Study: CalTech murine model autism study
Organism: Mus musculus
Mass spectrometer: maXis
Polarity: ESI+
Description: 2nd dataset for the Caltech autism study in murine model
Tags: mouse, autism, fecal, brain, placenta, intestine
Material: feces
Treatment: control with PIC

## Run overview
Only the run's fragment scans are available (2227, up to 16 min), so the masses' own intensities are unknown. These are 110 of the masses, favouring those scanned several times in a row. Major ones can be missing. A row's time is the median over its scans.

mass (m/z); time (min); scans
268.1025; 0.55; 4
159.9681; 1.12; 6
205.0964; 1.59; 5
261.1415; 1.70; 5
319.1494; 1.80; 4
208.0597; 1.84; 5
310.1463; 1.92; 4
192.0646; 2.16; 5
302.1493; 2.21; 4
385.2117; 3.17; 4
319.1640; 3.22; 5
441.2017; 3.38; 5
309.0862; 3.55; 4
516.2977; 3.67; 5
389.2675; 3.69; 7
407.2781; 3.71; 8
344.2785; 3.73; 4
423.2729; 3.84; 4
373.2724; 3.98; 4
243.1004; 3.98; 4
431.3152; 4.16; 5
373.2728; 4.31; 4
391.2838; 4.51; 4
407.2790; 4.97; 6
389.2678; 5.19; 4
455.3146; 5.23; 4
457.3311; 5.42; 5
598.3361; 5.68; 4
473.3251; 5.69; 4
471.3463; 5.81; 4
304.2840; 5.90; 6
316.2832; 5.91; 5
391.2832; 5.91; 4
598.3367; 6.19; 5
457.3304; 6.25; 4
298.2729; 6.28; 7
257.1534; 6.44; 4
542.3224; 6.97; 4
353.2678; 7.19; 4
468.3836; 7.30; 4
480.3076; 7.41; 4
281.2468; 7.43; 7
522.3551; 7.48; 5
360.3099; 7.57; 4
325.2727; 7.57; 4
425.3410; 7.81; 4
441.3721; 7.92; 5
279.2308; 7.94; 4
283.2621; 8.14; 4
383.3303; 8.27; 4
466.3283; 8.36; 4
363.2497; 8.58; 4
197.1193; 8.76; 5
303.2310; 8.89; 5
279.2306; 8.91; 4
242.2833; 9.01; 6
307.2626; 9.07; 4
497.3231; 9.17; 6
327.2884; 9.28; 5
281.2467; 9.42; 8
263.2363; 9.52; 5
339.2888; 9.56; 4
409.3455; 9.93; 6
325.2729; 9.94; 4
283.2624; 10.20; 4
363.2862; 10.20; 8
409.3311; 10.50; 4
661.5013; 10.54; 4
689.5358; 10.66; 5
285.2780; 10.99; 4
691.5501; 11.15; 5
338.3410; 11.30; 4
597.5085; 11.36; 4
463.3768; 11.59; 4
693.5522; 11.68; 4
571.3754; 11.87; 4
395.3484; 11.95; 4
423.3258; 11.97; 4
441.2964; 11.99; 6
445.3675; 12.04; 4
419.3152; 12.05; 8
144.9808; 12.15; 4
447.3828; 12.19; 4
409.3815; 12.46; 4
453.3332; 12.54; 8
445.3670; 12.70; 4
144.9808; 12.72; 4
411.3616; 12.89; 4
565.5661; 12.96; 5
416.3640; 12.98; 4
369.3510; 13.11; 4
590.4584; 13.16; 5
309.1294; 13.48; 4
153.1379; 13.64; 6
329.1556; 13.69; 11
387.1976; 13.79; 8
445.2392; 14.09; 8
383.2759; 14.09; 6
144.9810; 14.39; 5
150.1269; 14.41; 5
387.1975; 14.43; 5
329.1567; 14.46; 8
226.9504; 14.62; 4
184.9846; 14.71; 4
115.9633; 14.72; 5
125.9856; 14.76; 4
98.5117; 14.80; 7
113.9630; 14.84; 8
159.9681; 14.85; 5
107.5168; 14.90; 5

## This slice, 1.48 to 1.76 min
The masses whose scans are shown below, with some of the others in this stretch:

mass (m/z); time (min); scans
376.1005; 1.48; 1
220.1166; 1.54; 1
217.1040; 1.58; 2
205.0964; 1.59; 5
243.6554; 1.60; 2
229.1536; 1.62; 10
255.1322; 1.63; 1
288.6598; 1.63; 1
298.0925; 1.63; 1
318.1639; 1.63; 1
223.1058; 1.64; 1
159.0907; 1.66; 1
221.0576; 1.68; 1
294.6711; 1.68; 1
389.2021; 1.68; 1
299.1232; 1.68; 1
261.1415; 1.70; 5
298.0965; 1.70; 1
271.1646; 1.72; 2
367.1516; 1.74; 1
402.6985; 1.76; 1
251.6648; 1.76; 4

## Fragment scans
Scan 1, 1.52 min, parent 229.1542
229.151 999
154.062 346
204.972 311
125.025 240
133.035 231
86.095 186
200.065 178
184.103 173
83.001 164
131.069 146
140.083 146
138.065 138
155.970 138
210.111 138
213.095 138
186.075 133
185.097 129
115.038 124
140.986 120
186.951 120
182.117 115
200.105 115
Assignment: By mass alone: 115.038 C5H7O3+. No formula scored well. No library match.

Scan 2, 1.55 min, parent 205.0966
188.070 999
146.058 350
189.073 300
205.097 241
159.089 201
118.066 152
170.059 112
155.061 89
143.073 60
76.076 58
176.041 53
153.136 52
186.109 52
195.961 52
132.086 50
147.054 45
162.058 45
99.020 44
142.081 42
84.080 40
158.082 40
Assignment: Likely Tryptophan, NC(Cc1c[nH]c2ccccc12)C(=O)O (C11H12N2O2, [M+H]+). This scan alone may not settle the call. Estimated probability 0.72.
Candidates for C11H12N2O2 [M+H]+, with the chance of each:
  Tryptophan, NC(Cc1c[nH]c2ccccc12)C(=O)O 72%
  not listed 28%
Peaks:
  84.080 C5H10N+
  146.058 C9H8NO+ loss of C2H5NO
  147.054 C8H7N2O+ loss of C3H6O
  170.059 C11H8NO+ loss of H2O + NH3
  188.070 C11H10NO2+ loss of NH3
  205.097 C11H13N2O2+ (precursor)

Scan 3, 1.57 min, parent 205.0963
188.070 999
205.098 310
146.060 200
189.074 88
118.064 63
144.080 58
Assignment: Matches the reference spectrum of Tryptophan. Formula C11H12N2O2, ion [M+H]+, structure NC(Cc1c[nH]c2ccccc12)C(=O)O. Ambiguous: O=C(O)CNCc1c[nH]c2ccccc12 fits too.
Peaks:
  118.064 C8H8N+ loss of C3H5NO2
  144.080 C10H10N+ loss of CH3NO2
  146.060 C9H8NO+ loss of C2H5NO
  188.070 C11H10NO2+ loss of NH3
  205.098 C11H13N2O2+ (precursor)

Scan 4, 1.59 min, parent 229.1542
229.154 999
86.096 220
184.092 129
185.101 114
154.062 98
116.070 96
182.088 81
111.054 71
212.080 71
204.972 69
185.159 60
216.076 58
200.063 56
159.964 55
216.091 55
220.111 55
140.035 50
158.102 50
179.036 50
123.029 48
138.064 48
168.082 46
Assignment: Ion formula C11H21N2O3+; adduct and structure open. This scan alone may not settle the call.

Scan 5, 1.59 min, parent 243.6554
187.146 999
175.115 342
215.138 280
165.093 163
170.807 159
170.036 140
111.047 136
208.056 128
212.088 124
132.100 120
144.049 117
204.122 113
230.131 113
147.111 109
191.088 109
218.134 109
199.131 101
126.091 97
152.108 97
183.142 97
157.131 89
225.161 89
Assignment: No formula scored well. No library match.

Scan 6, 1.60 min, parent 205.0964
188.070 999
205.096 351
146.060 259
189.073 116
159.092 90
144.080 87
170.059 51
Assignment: [M+H]+ of Tryptophan (C11H12N2O2); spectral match. NC(Cc1c[nH]c2ccccc12)C(=O)O Ambiguous: O=C(O)CNCc1c[nH]c2ccccc12 fits too.
Peaks:
  144.080 C10H10N+ loss of CH3NO2
  146.060 C9H8NO+ loss of C2H5NO
  159.092 C10H11N2+ loss of CH2O2
  170.059 C11H8NO+ loss of H2O + NH3
  188.070 C11H10NO2+ loss of NH3
  205.096 C11H13N2O2+ (precursor)

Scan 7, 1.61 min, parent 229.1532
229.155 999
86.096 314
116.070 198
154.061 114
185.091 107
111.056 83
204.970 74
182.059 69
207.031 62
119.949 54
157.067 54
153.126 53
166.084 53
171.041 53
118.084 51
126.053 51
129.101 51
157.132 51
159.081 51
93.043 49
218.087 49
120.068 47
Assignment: Ion formula C11H21N2O3+; adduct and structure open. This scan alone may not settle the call.

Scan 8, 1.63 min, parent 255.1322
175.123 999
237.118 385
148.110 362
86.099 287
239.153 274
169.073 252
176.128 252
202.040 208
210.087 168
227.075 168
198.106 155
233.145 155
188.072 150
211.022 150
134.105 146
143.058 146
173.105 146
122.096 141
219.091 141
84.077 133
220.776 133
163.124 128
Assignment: Best ion formula, uncertain: C12H19N2O4+. This scan alone may not settle the call.

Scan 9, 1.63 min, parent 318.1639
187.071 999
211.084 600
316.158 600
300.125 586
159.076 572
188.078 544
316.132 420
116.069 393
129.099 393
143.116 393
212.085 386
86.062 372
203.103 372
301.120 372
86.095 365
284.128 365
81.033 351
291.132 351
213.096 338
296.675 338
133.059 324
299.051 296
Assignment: Best ion formula, uncertain: C13H24N3O6+. The call may need more than this one scan.

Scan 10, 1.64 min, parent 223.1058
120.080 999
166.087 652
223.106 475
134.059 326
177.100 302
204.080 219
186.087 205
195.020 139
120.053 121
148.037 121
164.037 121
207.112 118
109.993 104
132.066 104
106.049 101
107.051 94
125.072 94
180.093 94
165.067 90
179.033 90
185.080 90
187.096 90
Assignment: Ion formula C11H15N2O3+; adduct and structure open. This scan alone may not settle the call.

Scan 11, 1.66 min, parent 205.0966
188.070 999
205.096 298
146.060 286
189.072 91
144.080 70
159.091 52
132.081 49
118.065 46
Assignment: Level 2: Tryptophan | C11H12N2O2 | [M+H]+ | NC(Cc1c[nH]c2ccccc12)C(=O)O Alternative with the same formula: O=C(O)CNCc1c[nH]c2ccccc12.
Peaks:
  118.065 C8H8N+ loss of C3H5NO2
  144.080 C10H10N+ loss of CH3NO2
  146.060 C9H8NO+ loss of C2H5NO
  159.091 C10H11N2+ loss of CH2O2
  188.070 C11H10NO2+ loss of NH3
  205.096 C11H13N2O2+ (precursor)

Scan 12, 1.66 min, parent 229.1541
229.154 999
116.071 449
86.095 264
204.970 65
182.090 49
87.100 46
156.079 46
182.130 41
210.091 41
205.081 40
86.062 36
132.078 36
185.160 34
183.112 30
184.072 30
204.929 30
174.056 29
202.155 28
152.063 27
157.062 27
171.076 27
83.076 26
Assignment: Ion C11H21N2O3+, likely [M+H]+ of C11H20N2O3; structure open.

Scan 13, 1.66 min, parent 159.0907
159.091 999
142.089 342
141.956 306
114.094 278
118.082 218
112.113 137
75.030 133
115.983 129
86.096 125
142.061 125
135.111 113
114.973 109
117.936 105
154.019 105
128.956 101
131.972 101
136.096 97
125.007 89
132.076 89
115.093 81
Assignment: Best ion formula, uncertain: C10H11N2+. This scan alone may not settle the call. Much of the strong signal is not assigned to this ion.

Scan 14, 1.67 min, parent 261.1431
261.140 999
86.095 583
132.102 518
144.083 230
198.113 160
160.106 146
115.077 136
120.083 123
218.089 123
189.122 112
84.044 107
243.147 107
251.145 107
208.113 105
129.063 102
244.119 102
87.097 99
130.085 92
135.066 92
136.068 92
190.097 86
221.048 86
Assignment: Neutral losses: C5H7NO3 to 132.102. By mass alone: 132.102 C6H14NO2+, 84.044 C4H6NO+. No formula scored well. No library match.

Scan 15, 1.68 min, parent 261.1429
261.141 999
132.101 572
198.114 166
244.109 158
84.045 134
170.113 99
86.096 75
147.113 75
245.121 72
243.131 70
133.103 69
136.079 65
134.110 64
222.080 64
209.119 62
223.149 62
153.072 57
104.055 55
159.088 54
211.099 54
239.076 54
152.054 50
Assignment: Neutral losses: H2O to 243.131, C5H7NO3 to 132.101. By mass alone: 86.096 C5H12N+, 84.045 C4H6NO+. Ranked ion formulas (unconfirmed): C11H21N2O5+, score 0.32. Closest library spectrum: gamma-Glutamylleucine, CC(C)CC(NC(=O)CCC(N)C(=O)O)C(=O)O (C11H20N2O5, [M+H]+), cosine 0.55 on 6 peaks; too weak to name it.

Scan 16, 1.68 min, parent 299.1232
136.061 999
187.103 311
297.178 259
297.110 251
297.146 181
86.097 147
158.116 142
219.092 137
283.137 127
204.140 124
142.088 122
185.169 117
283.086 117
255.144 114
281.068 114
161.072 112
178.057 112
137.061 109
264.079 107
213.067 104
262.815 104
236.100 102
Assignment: By mass alone: 86.097 C5H12N+. No formula scored well. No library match.

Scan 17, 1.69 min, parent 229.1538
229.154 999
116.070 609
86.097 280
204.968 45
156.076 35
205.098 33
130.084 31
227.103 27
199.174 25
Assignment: Ion C11H21N2O3+, likely [M+H]+ of C11H20N2O3; structure open. This scan alone may not settle the call. Estimated probability 0.93.
Candidates for C11H20N2O3 [M+H]+, with the chance of each:
  H-Ile-Pro-OH, CCC(C)C(N)C(=O)N1CCCC1C(=O)O 17%
  Leucylproline, CC(C)CC(N)C(=O)N1CCCC1C(=O)O 13%
  not listed 70%
Peaks:
  86.097 C5H12N+
  116.070 C5H10NO2+
  229.154 C11H21N2O3+ (precursor)

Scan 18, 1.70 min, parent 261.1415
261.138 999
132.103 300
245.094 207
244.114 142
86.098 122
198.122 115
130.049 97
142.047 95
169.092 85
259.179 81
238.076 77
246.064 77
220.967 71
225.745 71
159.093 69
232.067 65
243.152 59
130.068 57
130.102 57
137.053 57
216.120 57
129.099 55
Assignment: Neutral losses: NH3 to 244.114, CH3NO to 216.120, C5H8O4 to 129.099. By mass alone: 130.049 C5H8NO3+. No formula scored well. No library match.

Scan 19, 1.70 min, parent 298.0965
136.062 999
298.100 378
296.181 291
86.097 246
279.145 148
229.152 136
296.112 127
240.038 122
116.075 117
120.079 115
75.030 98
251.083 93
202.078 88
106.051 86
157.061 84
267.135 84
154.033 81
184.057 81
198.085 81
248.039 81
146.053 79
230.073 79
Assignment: Tentatively 5'-methylthioadenosine, CSCC1OC(n2cnc3c(N)ncnc32)C(O)C1O (C11H15N5O3S, [M+H]+).

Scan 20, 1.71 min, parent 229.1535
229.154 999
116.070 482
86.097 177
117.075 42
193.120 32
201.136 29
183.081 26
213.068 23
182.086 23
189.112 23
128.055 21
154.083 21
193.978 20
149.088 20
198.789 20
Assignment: Ion C11H21N2O3+, likely [M+H]+ of C11H20N2O3; structure open. Estimated probability 0.90. Likely class: Carboxylic acids and derivatives.
Candidates for C11H20N2O3 [M+H]+, with the chance of each:
  H-Ile-Pro-OH, CCC(C)C(N)C(=O)N1CCCC1C(=O)O 14%
  Leucylproline, CC(C)CC(N)C(=O)N1CCCC1C(=O)O 4%
  not listed 82%
Peaks:
  116.070 C5H10NO2+
  229.154 C11H21N2O3+ (precursor)

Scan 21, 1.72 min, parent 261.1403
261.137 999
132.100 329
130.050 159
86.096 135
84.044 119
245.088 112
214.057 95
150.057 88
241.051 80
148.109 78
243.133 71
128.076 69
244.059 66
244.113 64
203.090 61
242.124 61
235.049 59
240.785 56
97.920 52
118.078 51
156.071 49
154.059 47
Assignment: Neutral losses: NH3 to 244.113. By mass alone: 86.096 C5H12N+. No formula scored well. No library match.

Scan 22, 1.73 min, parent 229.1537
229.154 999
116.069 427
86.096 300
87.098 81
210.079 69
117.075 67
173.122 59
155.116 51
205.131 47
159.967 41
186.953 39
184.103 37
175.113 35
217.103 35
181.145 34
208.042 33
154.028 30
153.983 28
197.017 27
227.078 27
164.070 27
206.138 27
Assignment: Ion C11H21N2O3+, likely [M+H]+ of C11H20N2O3; structure open.

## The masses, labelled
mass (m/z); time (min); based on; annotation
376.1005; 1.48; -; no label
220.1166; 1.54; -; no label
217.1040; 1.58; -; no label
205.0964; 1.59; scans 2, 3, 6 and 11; likely Tryptophan, C11H12N2O2 [M+H]+
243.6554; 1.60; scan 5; no label
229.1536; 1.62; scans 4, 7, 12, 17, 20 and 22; probably C11H20N2O3 [M+H]+
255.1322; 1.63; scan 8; tentatively C12H19N2O4+
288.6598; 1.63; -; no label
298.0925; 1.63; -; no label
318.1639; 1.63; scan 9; tentatively C13H24N3O6+
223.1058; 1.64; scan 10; probably C11H15N2O3+
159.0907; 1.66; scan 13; tentatively C10H11N2+ (the spectrum may be mixed)
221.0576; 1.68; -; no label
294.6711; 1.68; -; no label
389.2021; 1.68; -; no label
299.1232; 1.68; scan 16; no label
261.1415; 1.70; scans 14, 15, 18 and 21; no label
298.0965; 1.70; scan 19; tentatively 5'-methylthioadenosine, C11H15N5O3S [M+H]+
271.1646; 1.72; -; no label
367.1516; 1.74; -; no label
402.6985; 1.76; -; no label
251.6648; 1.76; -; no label